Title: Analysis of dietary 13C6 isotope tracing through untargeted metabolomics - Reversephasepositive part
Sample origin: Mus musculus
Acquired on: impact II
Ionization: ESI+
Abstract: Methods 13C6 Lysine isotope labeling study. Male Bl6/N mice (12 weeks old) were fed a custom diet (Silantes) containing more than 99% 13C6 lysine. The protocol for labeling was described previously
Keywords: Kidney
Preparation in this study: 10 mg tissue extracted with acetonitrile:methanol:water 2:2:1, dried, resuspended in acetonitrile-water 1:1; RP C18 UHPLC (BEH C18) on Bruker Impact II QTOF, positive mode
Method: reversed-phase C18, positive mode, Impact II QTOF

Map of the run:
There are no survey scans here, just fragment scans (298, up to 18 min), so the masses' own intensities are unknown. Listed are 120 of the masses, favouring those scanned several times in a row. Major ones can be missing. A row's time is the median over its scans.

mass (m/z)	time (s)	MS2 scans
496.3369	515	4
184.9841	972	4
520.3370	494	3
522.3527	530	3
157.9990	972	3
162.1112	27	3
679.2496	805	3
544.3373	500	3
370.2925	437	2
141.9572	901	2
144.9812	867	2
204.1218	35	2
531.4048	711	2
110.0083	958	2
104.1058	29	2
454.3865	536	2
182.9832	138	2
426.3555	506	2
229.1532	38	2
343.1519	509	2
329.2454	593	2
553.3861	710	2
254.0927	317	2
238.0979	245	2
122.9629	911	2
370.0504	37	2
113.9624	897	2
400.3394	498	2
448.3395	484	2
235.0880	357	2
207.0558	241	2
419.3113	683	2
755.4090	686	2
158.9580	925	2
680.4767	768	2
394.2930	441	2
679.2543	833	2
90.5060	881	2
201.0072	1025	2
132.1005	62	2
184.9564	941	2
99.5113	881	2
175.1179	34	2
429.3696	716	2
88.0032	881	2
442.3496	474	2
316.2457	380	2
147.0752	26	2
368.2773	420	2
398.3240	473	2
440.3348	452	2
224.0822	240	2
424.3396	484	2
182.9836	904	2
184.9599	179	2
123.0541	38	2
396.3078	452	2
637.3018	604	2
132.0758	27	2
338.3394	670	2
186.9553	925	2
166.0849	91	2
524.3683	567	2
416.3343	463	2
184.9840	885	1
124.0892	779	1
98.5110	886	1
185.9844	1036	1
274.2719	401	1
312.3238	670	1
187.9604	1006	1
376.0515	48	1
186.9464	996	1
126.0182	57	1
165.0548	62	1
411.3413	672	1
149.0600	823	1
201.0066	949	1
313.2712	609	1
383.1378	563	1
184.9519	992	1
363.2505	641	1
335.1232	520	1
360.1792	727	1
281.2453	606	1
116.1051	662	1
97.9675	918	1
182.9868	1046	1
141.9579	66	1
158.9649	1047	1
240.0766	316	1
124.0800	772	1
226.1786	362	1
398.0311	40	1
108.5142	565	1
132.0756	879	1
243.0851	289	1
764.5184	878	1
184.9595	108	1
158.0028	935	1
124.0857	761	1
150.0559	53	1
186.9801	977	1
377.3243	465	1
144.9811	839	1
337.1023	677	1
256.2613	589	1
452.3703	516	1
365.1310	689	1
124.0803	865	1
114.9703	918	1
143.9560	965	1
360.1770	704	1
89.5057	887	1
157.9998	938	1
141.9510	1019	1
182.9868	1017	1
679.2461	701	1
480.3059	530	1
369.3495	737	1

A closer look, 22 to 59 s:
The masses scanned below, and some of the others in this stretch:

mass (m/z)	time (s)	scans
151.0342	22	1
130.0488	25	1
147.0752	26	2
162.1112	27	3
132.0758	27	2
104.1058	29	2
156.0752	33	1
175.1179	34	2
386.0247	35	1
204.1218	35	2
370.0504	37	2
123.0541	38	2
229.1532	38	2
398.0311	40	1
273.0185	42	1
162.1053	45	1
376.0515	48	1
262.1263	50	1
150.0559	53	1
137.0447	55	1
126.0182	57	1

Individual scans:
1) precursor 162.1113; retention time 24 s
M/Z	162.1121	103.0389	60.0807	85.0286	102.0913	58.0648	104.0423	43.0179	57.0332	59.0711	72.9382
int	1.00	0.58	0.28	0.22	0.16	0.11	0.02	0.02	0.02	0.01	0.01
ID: Composition C7H16NO3+; not identified further. Class: Organonitrogen compounds.
Peak assignments:
58.0648 = C3H8N+ loss of C4H8O3
60.0807 = C3H10N+ loss of C4H6O3
85.0286 = C4H5O2+
102.0913 = C5H12NO+ loss of C2H4O2
103.0389 = C4H7O3+ loss of C3H9N
162.1121 = C7H16NO3+ (precursor)

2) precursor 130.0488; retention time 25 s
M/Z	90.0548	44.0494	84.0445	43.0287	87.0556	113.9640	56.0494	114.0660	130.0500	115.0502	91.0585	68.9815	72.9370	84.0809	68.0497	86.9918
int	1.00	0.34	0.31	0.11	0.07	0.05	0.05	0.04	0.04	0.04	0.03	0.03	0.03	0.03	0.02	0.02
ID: Tentative composition C5H8NO3+.
Peak assignments:
44.0494 = C2H6N+ loss of C3H2O3
56.0494 = C3H6N+ loss of C2H2O3
84.0445 = C4H6NO+ loss of CH2O2
130.0500 = C5H8NO3+ (precursor)

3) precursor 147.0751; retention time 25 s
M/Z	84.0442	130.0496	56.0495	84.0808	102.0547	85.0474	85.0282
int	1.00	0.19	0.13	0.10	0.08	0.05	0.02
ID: Glutamine, C5H10N2O3, [M+H]+, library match (level 2). SMILES NC(=O)CCC(N)C(=O)O No standard was run, so an isomer is possible. Class: Organic acids and derivatives > Carboxylic acids and derivatives.
Peak assignments:
56.0495 = C3H6N+ loss of C2H5NO3
84.0442 = C4H6NO+ loss of CH5NO2
85.0282 = C4H5O2+ loss of CH6N2O
102.0547 = C4H8NO2+ loss of CH3NO
130.0496 = C5H8NO3+ loss of NH3

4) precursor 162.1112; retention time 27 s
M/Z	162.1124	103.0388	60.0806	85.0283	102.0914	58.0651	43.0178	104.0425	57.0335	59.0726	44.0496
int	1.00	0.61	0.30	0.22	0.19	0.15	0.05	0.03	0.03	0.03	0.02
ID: Composition C7H16NO3+; not identified further. Class: Organonitrogen compounds.
Peak assignments:
43.0178 = C2H3O+ loss of C5H13NO2
57.0335 = C3H5O+ loss of C4H11NO2
58.0651 = C3H8N+ loss of C4H8O3
60.0806 = C3H10N+ loss of C4H6O3
85.0283 = C4H5O2+
102.0914 = C5H12NO+ loss of C2H4O2
103.0388 = C4H7O3+ loss of C3H9N
162.1124 = C7H16NO3+ (precursor)

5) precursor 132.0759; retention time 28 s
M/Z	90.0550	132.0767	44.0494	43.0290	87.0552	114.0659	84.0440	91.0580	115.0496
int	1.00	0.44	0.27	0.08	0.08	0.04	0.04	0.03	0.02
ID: Likely formula C4H9N3O2 ([M+H]+, ion C4H10N3O2+). Class: Carboxylic acids and derivatives.
Peak assignments:
44.0494 = C2H6N+ loss of C2H4N2O2
87.0552 = C3H7N2O+ loss of CH3NO
90.0550 = C3H8NO2+ loss of CH2N2
114.0659 = C4H8N3O+ loss of H2O
132.0767 = C4H10N3O2+ (precursor)
Structure candidates for C4H9N3O2 [M+H]+, most likely first:
Creatine, CN(CC(=O)O)C(=N)N 0.42
other 0.58

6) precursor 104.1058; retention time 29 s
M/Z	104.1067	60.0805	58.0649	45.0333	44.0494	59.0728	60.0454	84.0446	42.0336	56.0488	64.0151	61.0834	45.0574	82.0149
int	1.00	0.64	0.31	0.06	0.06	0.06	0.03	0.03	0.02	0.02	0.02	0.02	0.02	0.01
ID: [M]+ of Choline (C5H14NO); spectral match. C[N+](C)(C)CCO Stereochemistry is not determined. (Organic nitrogen compounds / Organonitrogen compounds).
Peak assignments:
42.0336 = C2H4N+
44.0494 = C2H6N+ loss of C3H8O
45.0333 = C2H5O+ loss of C3H9N
56.0488 = C3H6N+
58.0649 = C3H8N+ dimethyliminium
60.0805 = C3H10N+ protonated trimethylamine
104.1067 = C5H14NO+ (precursor)

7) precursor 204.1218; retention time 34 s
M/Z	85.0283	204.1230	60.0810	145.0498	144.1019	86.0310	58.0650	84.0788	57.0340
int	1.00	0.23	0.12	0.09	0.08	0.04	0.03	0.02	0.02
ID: [M+H]+ of Acetylcarnitine (C9H17NO4); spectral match. CC(=O)OC(CC(=O)[O-])C[N+](C)(C)C Shorthand CAR 2:0. (Lipids and lipid-like molecules / Fatty Acyls).
Peak assignments:
57.0340 = C3H5O+ loss of C6H13NO3
58.0650 = C3H8N+ dimethyliminium
60.0810 = C3H10N+ protonated trimethylamine
85.0283 = C4H5O2+ acylcarnitine marker
144.1019 = C7H14NO2+ loss of C2H4O2
145.0498 = C6H9O4+ loss of C3H9N
204.1230 = C9H18NO4+ (precursor)

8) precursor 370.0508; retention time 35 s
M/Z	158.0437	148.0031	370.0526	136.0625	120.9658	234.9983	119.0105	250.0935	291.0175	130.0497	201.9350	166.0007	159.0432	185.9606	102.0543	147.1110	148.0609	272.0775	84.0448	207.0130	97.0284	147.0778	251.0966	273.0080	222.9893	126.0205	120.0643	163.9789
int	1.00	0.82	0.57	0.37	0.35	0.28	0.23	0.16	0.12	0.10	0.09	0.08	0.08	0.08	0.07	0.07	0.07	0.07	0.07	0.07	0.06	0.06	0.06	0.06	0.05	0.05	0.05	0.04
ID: Formula C10H14N5O7P, ion [M+Na]+. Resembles adenosine 5'-monophosphate (Nc1ncnc2c1ncn2C1OC(COP(=O)(O)O)C(O)C1O) but not peak for peak; possibly an isomer. Belongs to Nucleosides, nucleotides, and analogues > Purine nucleotides.
Peak assignments:
97.0284 = C5H5O2+
119.0105 = C5H4NaO2+
370.0526 = C10H14N5NaO7P+ (precursor)

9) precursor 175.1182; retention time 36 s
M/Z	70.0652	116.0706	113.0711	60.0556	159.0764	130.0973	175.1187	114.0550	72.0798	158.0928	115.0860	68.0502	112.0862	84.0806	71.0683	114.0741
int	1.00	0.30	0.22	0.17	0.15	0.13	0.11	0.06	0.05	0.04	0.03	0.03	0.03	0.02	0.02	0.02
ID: C6H14N4O2, seen as [M+H]+. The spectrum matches Arginine, N=C(N)NCCCC(N)C(=O)O (MSI level 2). No standard was run, so an isomer is possible. Compound class: Carboxylic acids and derivatives.
Peak assignments:
70.0652 = C4H8N+ loss of C2H7N3O2
72.0798 = C4H10N+ loss of C2H5N3O2
112.0862 = C5H10N3+ loss of CH5NO2
116.0706 = C5H10NO2+ from *CCCC(N)C(=O)O
130.0973 = C5H12N3O+ loss of CH3NO
158.0928 = C6H12N3O2+ loss of NH3
175.1187 = C6H15N4O2+ (precursor)

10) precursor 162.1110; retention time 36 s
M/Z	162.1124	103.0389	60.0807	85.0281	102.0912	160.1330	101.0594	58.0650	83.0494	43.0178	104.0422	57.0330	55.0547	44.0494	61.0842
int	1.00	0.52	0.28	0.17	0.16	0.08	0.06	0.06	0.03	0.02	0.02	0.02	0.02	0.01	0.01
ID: Composition C7H16NO3+; not identified further. Class: Organonitrogen compounds.
Peak assignments:
43.0178 = C2H3O+ loss of C5H13NO2
58.0650 = C3H8N+ loss of C4H8O3
60.0807 = C3H10N+ loss of C4H6O3
83.0494 = C5H7O+
85.0281 = C4H5O2+
101.0594 = C5H9O2+ loss of C2H7NO
102.0912 = C5H12NO+ loss of C2H4O2
103.0389 = C4H7O3+ loss of C3H9N
162.1124 = C7H16NO3+ (precursor)

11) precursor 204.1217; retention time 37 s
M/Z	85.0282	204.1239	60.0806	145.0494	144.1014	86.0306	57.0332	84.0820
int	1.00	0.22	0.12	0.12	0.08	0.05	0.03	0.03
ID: Acetylcarnitine, C9H18NO4, [M]+, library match (level 2). SMILES CC(=O)OC(CC(=O)O)C[N+](C)(C)C Shorthand CAR 2:0. A positional isomer or stereoisomer could give the same spectrum. Belongs to Lipids and lipid-like molecules / Fatty Acyls.
Peak assignments:
60.0806 = C3H10N+ protonated trimethylamine
85.0282 = C4H5O2+ acylcarnitine marker
144.1014 = C7H14NO2+ loss of C2H4O2
145.0494 = C6H9O4+ from *CC(CC(=O)O)OC(C)=O
204.1239 = C9H18NO4+ (precursor)

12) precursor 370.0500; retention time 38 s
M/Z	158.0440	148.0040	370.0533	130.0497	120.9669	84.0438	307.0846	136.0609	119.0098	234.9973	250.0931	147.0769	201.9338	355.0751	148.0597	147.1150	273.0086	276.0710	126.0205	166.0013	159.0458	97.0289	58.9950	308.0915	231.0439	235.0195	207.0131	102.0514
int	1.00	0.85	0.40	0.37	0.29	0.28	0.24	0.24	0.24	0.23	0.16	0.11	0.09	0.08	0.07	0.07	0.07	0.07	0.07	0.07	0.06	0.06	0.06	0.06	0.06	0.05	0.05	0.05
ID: Likely adenosine 5'-monophosphate, Nc1ncnc2c1ncn2C1OC(COP(=O)(O)O)C(O)C1O or a close isomer (C10H14N5O7P, [M+Na]+).
Peak assignments:
84.0438 = C4H6NO+
97.0289 = C5H5O2+
119.0098 = C5H4NaO2+
276.0710 = C9H11N5NaO4+ loss of CH3O3P
370.0533 = C10H14N5NaO7P+ (precursor)
Structure candidates for C10H14N5O7P [M+Na]+, most likely first:
adenosine 5'-monophosphate, Nc1ncnc2c1ncn2C1OC(COP(=O)(O)O)C(O)C1O 0.22
3'-AMP, Nc1ncnc2c1ncn2C1OC(CO)C(OP(=O)(O)O)C1O 0.06
Alpha-adenosine monophosphate, Nc1ncnc2ncn(C3OC(COP(=O)(O)O)C(O)C3O)c12 0.03
other 0.69

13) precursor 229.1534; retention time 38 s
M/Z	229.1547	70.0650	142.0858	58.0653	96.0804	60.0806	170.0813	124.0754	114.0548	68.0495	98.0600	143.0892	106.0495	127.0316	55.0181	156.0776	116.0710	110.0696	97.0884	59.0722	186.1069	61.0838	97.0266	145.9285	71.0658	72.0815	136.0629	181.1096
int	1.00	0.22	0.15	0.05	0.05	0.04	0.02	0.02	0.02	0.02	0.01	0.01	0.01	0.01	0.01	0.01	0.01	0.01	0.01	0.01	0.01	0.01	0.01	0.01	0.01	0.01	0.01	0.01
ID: Composition C11H21N2O3+; not identified further. Class: Carboxylic acids and derivatives.
Peak assignments:
58.0653 = C3H8N+ loss of C8H13NO3
60.0806 = C3H10N+ loss of C8H11NO3
68.0495 = C4H6N+ loss of C7H15NO3
70.0650 = C4H8N+ loss of C7H13NO3
96.0804 = C6H10N+ loss of C5H11NO3
98.0600 = C5H8NO+ loss of C6H13NO2
106.0495 = C3H8NO3+ loss of C8H13N
114.0548 = C5H8NO2+ loss of C6H13NO
124.0754 = C7H10NO+ loss of C4H11NO2
142.0858 = C7H12NO2+ loss of C4H9NO
170.0813 = C8H12NO3+ loss of C3H9N
229.1547 = C11H21N2O3+ (precursor)

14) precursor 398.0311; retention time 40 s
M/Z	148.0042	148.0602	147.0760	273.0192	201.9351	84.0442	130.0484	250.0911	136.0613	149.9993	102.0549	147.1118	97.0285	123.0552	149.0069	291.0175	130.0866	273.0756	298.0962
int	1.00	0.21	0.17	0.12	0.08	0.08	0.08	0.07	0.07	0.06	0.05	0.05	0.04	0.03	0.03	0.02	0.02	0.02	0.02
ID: Not annotated.

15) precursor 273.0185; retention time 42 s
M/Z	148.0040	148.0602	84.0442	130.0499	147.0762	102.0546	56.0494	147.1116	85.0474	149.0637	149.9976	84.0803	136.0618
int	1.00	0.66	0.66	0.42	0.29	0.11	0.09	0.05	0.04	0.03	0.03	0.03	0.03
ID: Unassigned.

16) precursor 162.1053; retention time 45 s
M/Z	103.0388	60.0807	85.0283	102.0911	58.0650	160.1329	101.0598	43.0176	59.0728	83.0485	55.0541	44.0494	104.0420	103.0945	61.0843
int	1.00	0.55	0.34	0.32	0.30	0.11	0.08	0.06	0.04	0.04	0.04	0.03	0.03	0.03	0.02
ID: No confident match or formula.

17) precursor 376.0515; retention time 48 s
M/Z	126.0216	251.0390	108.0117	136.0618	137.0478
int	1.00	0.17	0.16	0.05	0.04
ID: Tentative formulas, best first: C12H15N3O9P+, score 0.81. If right, neutral C12H14N3O9P, [M+H]+.

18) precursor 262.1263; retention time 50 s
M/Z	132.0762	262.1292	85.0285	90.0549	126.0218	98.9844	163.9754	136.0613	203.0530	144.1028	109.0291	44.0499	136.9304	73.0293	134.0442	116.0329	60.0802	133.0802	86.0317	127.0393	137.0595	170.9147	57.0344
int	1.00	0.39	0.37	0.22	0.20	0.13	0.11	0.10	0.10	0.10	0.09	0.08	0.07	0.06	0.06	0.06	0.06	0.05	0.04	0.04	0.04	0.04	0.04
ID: Tentative composition C11H20NO6+. Some main peaks are unassigned, so the spectrum may be mixed.

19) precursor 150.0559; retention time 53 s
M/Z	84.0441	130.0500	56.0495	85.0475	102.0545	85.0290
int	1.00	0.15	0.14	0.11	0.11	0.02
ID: Tentative composition C5H12NO2S+.
Peak assignments:
56.0495 = C3H6N+ loss of C2H6O2S
84.0441 = C4H6NO+
102.0545 = C4H8NO2+ loss of CH4S

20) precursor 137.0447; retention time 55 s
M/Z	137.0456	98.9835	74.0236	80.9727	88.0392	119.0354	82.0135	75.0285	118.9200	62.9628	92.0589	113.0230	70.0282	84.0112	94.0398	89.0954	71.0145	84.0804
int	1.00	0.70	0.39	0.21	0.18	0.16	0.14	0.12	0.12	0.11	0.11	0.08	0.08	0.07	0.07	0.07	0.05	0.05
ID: Likely formula C5H4N4O ([M+H]+, ion C5H5N4O+).

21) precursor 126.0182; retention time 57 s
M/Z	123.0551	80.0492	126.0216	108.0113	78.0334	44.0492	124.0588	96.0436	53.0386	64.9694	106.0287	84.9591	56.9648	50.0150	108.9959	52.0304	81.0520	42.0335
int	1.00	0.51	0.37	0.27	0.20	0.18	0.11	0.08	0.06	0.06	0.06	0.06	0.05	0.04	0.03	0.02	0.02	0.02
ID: No annotation.

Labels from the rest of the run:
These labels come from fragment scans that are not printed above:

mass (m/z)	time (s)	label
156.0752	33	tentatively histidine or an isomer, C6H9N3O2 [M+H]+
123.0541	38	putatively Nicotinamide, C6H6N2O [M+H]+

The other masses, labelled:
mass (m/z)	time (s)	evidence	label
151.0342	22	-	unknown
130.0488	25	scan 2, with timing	probably [M+H-NH3]+ of the molecule that gives 147.0752 (putatively Glutamine)
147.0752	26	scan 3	putatively Glutamine, C5H10N2O3 [M+H]+
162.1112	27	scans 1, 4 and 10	C7H16NO3+
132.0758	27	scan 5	probably C4H9N3O2 [M+H]+
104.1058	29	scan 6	putatively Choline, C5H14NO [M]+
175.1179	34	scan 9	putatively Arginine, C6H14N4O2 [M+H]+
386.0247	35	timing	probably [M+K]+ of the molecule that gives 370.0504 (likely adenosine 5'-monophosphate or an isomer)
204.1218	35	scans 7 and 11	putatively Acetylcarnitine, C9H17NO4 [M+H]+
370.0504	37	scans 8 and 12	likely adenosine 5'-monophosphate or an isomer, C10H14N5O7P [M+Na]+
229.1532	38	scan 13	C11H21N2O3+
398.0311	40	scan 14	unknown
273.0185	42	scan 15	unknown
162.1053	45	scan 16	unknown
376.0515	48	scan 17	unknown
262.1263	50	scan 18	tentatively C11H20NO6+ (the spectrum may be mixed)
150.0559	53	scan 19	tentatively C5H12NO2S+
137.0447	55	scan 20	probably C5H4N4O [M+H]+
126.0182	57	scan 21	unknown

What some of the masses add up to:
- At 26 s, 2 masses probably come from one molecule, putatively Glutamine (C5H10N2O3): 147.0752 [M+H]+ and 130.0488 [M+H-NH3]+.
- At 37 s, 2 masses probably come from one molecule, likely adenosine 5'-monophosphate or an isomer (C10H14N5O7P): 370.0504 [M+Na]+ and 386.0247 [M+K]+.